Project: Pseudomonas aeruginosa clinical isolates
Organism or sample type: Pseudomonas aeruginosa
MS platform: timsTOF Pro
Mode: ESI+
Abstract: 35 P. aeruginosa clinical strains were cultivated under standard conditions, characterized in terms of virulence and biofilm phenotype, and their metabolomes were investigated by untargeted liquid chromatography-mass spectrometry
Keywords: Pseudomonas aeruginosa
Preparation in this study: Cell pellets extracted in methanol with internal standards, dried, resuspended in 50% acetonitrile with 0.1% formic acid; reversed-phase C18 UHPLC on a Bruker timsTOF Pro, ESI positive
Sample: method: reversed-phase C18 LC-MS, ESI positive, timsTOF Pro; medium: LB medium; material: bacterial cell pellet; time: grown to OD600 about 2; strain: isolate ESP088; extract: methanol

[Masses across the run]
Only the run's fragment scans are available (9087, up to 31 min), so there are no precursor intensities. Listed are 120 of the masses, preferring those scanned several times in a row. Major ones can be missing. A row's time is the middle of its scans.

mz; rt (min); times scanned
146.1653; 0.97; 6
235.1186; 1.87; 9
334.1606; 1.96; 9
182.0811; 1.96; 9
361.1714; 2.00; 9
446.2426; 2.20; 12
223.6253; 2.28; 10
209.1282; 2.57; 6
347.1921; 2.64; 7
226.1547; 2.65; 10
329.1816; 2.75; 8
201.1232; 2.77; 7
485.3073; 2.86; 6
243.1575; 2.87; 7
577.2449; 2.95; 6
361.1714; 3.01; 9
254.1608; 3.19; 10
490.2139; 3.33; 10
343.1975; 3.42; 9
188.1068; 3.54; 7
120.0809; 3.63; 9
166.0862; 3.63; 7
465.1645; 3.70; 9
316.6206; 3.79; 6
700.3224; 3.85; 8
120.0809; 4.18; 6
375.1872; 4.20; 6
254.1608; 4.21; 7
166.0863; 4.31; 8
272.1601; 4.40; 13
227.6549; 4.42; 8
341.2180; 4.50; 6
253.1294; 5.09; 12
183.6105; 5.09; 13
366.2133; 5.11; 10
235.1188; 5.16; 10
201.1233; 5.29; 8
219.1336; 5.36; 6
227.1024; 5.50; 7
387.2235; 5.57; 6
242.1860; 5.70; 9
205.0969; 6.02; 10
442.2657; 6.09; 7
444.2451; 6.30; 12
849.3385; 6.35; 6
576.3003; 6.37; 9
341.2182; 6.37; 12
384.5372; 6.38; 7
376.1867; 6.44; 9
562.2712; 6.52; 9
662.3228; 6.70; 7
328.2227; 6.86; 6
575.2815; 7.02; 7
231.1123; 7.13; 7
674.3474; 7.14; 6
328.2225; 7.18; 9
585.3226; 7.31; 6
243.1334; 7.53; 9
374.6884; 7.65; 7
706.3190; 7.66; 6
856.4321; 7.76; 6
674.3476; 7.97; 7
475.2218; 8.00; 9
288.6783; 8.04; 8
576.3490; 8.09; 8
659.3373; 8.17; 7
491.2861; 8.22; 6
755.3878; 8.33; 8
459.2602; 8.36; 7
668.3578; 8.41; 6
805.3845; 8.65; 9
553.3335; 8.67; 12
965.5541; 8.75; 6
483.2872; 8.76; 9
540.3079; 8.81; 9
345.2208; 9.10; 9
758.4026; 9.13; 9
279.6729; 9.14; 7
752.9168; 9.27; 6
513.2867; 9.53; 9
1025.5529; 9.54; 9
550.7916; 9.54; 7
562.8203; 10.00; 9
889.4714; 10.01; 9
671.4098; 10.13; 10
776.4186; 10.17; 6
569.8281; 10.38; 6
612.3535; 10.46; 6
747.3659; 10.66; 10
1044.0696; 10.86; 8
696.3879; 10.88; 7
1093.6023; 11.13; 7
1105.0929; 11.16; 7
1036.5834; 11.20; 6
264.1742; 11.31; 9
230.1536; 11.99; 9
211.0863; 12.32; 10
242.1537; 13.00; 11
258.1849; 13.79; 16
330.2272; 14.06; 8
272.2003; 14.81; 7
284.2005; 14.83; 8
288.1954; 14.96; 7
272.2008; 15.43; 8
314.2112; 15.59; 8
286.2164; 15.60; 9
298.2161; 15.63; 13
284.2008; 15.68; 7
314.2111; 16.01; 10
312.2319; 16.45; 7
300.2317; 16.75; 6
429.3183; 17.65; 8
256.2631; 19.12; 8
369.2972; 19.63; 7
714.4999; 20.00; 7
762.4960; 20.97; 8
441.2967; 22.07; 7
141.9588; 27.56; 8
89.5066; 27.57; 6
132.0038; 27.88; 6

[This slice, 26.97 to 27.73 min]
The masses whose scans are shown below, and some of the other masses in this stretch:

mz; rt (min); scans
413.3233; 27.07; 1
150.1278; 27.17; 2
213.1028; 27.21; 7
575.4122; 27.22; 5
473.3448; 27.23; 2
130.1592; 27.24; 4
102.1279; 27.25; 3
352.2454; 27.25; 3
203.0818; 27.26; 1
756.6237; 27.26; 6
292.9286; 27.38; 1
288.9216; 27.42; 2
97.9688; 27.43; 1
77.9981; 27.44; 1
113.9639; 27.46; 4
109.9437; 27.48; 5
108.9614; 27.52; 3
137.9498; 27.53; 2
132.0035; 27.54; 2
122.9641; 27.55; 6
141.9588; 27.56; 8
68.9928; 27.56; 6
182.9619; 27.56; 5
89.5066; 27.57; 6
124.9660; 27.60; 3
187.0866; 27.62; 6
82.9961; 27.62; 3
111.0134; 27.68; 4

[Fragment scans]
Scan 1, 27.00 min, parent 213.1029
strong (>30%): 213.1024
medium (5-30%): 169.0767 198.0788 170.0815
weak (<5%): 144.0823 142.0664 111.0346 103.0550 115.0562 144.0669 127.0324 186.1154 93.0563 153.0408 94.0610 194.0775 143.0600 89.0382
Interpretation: Best ion formula, uncertain: C13H13N2O+. This scan alone may not settle the call.

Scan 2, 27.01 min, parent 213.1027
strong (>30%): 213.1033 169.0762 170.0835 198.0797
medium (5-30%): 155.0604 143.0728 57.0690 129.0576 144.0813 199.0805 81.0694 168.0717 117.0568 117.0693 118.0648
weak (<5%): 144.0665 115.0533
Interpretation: Tentative: Harmine (C13H12N2O, [M+H]+), COc1ccc2c(c1)[nH]c1c(C)nccc12, or a close isomer. Compound class: Alkaloids and derivatives / Harmala alkaloids.
Peaks: 213.1033 = C13H13N2O+ (precursor); 198.0797 = C12H10N2O+•; 170.0835 = C11H10N2+•; 169.0762 = C11H9N2+ loss of C2H4O; 155.0604 = C10H7N2+ loss of C3H6O; 144.0813 = C10H10N+ loss of C3H3NO; 118.0648 = C8H8N+ loss of C5H5NO; 115.0533 = C9H7+ loss of C4H6N2O

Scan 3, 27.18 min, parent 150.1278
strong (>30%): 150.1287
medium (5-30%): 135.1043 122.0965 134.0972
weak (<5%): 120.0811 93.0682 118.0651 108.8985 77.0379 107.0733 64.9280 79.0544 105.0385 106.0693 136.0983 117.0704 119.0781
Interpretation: The ion is C10H16N+. Estimated probability 0.99.
Peaks: 150.1287 = C10H16N+ (precursor); 135.1043 = C9H13N+•; 134.0972 = C9H12N+ loss of CH4; 122.0965 = C8H12N+ loss of C2H4; 120.0811 = C8H10N+ loss of C2H6; 107.0733 = C7H9N+•; 79.0544 = C6H7+ loss of C4H9N; 77.0379 = C6H5+ loss of C4H11N

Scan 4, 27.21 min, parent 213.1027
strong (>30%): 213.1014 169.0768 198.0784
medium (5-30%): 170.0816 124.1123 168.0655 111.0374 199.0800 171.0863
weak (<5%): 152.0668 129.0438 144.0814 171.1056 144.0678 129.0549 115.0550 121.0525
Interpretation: Tentatively Harmine, COc1ccc2c(c1)[nH]c1c(C)nccc12 (C13H12N2O, [M+H]+). This scan alone may not settle the call. Estimated probability 0.70.
Ranked candidates for C13H12N2O [M+H]+: 70% Harmine, COc1ccc2c(c1)[nH]c1c(C)nccc12; 6% 4-Methoxy-1-methyl-9h-pyrido[3,4-b]indole, COc1cnc(C)c2[nH]c3ccccc3c12; 24% none of these
Peaks: 213.1014 = C13H13N2O+ (precursor); 198.0784 = C12H10N2O+•; 169.0768 = C11H9N2+ loss of C2H4O; 144.0814 = C10H10N+ loss of C3H3NO; 115.0550 = C9H7+ loss of C4H6N2O

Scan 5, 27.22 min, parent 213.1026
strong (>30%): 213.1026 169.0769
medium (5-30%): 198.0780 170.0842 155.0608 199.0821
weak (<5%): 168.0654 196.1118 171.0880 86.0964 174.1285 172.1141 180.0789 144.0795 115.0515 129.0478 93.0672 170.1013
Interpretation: [M+H]+ of C13H12N2O, probably Harmine, COc1ccc2c(c1)[nH]c1c(C)nccc12. This scan alone may not settle the call. Estimated probability 0.70.
Ranked candidates for C13H12N2O [M+H]+: 70% Harmine, COc1ccc2c(c1)[nH]c1c(C)nccc12; 6% 4-Methoxy-1-methyl-9h-pyrido[3,4-b]indole, COc1cnc(C)c2[nH]c3ccccc3c12; 24% none of these
Peaks: 213.1026 = C13H13N2O+ (precursor); 198.0780 = C12H10N2O+•; 170.0842 = C11H10N2+•; 169.0769 = C11H9N2+ loss of C2H4O; 155.0608 = C10H7N2+ loss of C3H6O

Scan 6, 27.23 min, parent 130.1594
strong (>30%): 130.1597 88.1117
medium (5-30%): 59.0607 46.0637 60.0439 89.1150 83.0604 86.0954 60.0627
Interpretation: The ion is C8H20N+. Estimated probability 0.99. Class: Organonitrogen compounds.
Peaks: 130.1597 = C8H20N+ (precursor); 88.1117 = C5H14N+ loss of C3H6

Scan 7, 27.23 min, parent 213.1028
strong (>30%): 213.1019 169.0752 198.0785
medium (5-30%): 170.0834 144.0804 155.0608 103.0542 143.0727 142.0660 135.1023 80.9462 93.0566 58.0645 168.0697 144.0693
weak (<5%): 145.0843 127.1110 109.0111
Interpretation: [M+H]+ of C13H12N2O, probably Harmine, COc1ccc2c(c1)[nH]c1c(C)nccc12. Estimated probability 0.84. Class: Harmala alkaloids.
Ranked candidates for C13H12N2O [M+H]+: 84% Harmine, COc1ccc2c(c1)[nH]c1c(C)nccc12; 16% none of these
Peaks: 213.1019 = C13H13N2O+ (precursor); 198.0785 = C12H10N2O+•; 170.0834 = C11H10N2+•; 169.0752 = C11H9N2+ loss of C2H4O; 155.0608 = C10H7N2+ loss of C3H6O; 144.0804 = C10H10N+ loss of C3H3NO; 143.0727 = C10H9N+•; 142.0660 = C10H8N+ loss of C3H5NO; 103.0542 = C8H7+; 58.0645 = C3H8N+

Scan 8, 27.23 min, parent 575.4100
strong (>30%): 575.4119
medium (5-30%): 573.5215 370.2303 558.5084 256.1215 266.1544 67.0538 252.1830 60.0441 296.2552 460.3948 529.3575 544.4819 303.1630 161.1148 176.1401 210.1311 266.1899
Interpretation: Fragments with one fitting formula: 67.0538 C5H7+, 60.0441 C2H6NO+. No formula scored well. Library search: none.

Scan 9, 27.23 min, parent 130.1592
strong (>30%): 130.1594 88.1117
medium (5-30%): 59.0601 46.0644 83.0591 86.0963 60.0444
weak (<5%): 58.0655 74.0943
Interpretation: The ion is C8H20N+. Estimated probability 0.99. Class: Organonitrogen compounds.
Peaks: 130.1594 = C8H20N+ (precursor); 88.1117 = C5H14N+ loss of C3H6; 86.0963 = C5H12N+ loss of C3H8; 58.0655 = C3H8N+ loss of C5H12; 46.0644 = C2H8N+ loss of C6H12

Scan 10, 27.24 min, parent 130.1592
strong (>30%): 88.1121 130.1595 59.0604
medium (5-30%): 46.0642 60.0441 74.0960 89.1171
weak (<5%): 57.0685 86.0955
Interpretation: The ion is C8H20N+. Estimated probability 0.99. Class: Organonitrogen compounds.
Peaks: 130.1595 = C8H20N+ (precursor); 88.1121 = C5H14N+ loss of C3H6; 74.0960 = C4H12N+ loss of C4H8; 46.0642 = C2H8N+ loss of C6H12

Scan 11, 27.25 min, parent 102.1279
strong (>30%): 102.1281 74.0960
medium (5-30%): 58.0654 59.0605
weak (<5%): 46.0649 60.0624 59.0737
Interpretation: [M+H]+ of C6H15N, probably Triethylamine, CCN(CC)CC. Estimated probability 0.73. Class: Organonitrogen compounds.
Ranked candidates for C6H15N [M+H]+: 73% Triethylamine, CCN(CC)CC; 27% none of these
Peaks: 102.1281 = C6H16N+ (precursor); 74.0960 = C4H12N+ loss of C2H4; 58.0654 = C3H8N+ loss of C3H8; 46.0649 = C2H8N+ loss of C4H8

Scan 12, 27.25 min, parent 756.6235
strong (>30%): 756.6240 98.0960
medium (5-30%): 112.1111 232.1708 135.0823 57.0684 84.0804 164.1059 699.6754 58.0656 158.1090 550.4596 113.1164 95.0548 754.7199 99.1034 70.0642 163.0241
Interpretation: Fragments with one fitting formula: 98.0960 C6H12N+, 84.0804 C5H10N+, 58.0656 C3H8N+. No formula scored well. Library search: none.

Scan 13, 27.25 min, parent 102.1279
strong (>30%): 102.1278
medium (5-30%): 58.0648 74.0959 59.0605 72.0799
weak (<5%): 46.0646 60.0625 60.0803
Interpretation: [M+H]+ of C6H15N, probably Triethylamine, CCN(CC)CC. Estimated probability 0.74. Class: Organonitrogen compounds.
Ranked candidates for C6H15N [M+H]+: 74% Triethylamine, CCN(CC)CC; 26% none of these
Peaks: 102.1278 = C6H16N+ (precursor); 74.0959 = C4H12N+ loss of C2H4; 72.0799 = C4H10N+ loss of C2H6; 60.0803 = C3H10N+ loss of C3H6; 58.0648 = C3H8N+ loss of C3H8; 46.0646 = C2H8N+ loss of C4H8

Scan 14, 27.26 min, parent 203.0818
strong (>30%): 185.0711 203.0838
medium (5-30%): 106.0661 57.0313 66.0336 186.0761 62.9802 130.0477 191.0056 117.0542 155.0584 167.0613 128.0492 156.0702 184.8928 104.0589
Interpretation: [M+H]+ of C11H10N2O2; a weak lead is Vasicinone, O=c1c2ccccc2nc2n1CCC2O or something close to it. Estimated probability 0.63.
Ranked candidates for C11H10N2O2 [M+H]+: 43% Vasicinone, O=c1c2ccccc2nc2n1CCC2O; 3% 5,8-diaminonaphthalene-1-carboxylic acid, Nc1ccc(N)c2c(C(=O)O)cccc12; 54% none of these
Peaks: 203.0838 = C11H11N2O2+ (precursor); 185.0711 = C11H9N2O+ loss of H2O; 167.0613 = C11H7N2+ loss of 2 H2O; 128.0492 = C9H6N+ loss of C2H5NO2; 106.0661 = C7H8N+ loss of C4H3NO2; 66.0336 = C4H4N+

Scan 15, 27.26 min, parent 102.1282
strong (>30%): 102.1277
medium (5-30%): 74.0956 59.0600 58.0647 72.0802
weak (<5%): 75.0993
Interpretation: Tentatively Triethylamine, CCN(CC)CC (C6H15N, [M+H]+). Estimated probability 0.57. Class: Organonitrogen compounds. This scan alone may not settle the call.
Ranked candidates for C6H15N [M+H]+: 57% Triethylamine, CCN(CC)CC; 43% none of these
Peaks: 102.1277 = C6H16N+ (precursor); 74.0956 = C4H12N+ loss of C2H4; 72.0802 = C4H10N+ loss of C2H6; 58.0647 = C3H8N+ loss of C3H8

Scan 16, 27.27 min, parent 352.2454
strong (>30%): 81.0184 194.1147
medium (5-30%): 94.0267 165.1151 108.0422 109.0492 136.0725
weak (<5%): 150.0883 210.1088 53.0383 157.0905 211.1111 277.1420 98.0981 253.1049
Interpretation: C18H35NNaO4+; most likely C18H35NO4 as [M+Na]+. No structure assigned. Estimated probability 0.74.
Ranked candidates for C18H35NO4 [M+Na]+: 19% CCCCCCCCC1OOC(CCCCCCCC(N)=O)O1 (in silico); 81% none of these
Peaks: 194.1147 = C9H17NNaO2+; 150.0883 = C7H13NNaO+; 136.0725 = C6H11NNaO+; 109.0492 = C3H9O4+; 108.0422 = C4H7NNaO+; 94.0267 = C3H5NNaO+; 53.0383 = C4H5+

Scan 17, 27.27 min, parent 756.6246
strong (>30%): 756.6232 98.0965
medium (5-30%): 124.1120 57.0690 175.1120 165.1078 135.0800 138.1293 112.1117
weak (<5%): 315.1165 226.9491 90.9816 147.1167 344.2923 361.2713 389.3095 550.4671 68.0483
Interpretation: Fragments with one fitting formula: 147.1167 C11H15+, 124.1120 C8H14N+, 112.1117 C7H14N+, 98.0965 C6H12N+. No formula scored well. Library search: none.

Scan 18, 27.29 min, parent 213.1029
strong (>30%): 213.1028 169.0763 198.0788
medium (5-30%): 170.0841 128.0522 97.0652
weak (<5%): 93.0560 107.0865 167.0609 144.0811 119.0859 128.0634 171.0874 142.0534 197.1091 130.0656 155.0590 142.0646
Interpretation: C13H12N2O, [M+H]+: Harmine or an isomer (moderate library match). COc1ccc2c(c1)[nH]c1c(C)nccc12. Compound class: Alkaloids and derivatives > Harmala alkaloids.
Peaks: 213.1028 = C13H13N2O+ (precursor); 198.0788 = C12H10N2O+•; 170.0841 = C11H10N2+•; 169.0763 = C11H9N2+ loss of C2H4O; 144.0811 = C10H10N+ loss of C3H3NO; 142.0646 = C10H8N+ loss of C3H5NO

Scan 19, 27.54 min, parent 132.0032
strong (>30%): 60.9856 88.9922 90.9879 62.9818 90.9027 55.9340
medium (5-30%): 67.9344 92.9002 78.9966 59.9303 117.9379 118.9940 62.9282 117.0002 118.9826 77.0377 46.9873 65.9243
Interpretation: No formula scored well. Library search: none.

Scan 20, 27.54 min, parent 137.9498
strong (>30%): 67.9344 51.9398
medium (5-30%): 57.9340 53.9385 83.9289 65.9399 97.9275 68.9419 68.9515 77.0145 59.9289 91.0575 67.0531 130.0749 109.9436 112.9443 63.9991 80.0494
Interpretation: Likely inorganic or metal-containing ion. Estimated probability 0.65.

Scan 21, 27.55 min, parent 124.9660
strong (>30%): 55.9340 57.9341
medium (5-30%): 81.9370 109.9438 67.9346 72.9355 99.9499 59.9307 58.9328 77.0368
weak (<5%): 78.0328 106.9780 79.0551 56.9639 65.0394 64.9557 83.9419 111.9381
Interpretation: Likely inorganic or metal-containing ion. Estimated probability 0.80.

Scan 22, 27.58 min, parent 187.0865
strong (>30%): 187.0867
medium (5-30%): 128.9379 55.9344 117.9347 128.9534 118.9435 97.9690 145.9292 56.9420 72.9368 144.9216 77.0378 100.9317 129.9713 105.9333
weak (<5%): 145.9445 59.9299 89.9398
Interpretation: No formula scored well. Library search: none.

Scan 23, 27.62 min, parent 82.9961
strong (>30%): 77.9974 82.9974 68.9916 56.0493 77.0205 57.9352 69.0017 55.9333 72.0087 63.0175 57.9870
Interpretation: Likely inorganic or metal-containing ion. This scan alone may not settle the call. Estimated probability 0.77.

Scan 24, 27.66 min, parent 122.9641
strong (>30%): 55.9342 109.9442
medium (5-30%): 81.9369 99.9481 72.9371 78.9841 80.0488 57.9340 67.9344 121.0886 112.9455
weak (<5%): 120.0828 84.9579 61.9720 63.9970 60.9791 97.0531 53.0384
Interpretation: Likely inorganic or metal-containing ion. Estimated probability 0.80.

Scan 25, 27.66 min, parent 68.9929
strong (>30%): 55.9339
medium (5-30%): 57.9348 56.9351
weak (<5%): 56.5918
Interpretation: Likely inorganic or metal-containing ion. Estimated probability 0.80.

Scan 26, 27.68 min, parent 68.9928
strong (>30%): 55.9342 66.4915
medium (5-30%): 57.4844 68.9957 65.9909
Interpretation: Likely inorganic or metal-containing ion. This scan alone may not settle the call. Estimated probability 0.78.

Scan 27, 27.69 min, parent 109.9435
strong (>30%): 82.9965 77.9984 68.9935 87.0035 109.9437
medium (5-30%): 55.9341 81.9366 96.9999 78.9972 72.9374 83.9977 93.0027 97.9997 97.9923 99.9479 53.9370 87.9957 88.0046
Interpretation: Likely inorganic or metal-containing ion. This scan alone may not settle the call. Estimated probability 0.78.

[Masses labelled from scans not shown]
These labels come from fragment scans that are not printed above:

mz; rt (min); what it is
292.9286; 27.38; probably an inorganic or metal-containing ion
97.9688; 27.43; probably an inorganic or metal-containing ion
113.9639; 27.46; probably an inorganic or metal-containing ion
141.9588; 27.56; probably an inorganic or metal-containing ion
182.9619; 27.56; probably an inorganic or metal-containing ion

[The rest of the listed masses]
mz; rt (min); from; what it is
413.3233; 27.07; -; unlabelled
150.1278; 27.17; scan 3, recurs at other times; C10H16N+ (perhaps background, or a peak's tail)
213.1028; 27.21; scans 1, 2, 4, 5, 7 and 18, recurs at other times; likely Harmine, C13H12N2O [M+H]+ (perhaps background, or a peak's tail)
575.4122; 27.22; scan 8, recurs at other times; unlabelled (perhaps background, or a peak's tail)
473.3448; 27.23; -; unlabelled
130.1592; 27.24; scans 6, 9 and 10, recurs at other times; C8H20N+ (perhaps background, or a peak's tail)
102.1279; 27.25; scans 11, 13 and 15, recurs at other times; likely Triethylamine, C6H15N [M+H]+, usually a lab contaminant (perhaps background, or a peak's tail)
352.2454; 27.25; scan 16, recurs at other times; probably C18H35NO4 [M+Na]+ (perhaps background, or a peak's tail)
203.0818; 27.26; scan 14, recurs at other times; tentatively Vasicinone or an isomer, C11H10N2O2 [M+H]+ (perhaps background, or a peak's tail)
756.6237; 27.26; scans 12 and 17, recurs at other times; unlabelled (perhaps background, or a peak's tail)
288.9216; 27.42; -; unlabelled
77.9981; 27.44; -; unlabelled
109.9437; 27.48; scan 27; probably an inorganic or metal-containing ion
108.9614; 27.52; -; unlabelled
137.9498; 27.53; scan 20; probably an inorganic or metal-containing ion
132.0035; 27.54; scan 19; unlabelled
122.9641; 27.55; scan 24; probably an inorganic or metal-containing ion
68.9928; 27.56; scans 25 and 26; probably an inorganic or metal-containing ion
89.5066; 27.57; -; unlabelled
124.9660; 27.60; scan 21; probably an inorganic or metal-containing ion
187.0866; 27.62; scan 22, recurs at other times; unlabelled (perhaps background, or a peak's tail)
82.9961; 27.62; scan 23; probably an inorganic or metal-containing ion
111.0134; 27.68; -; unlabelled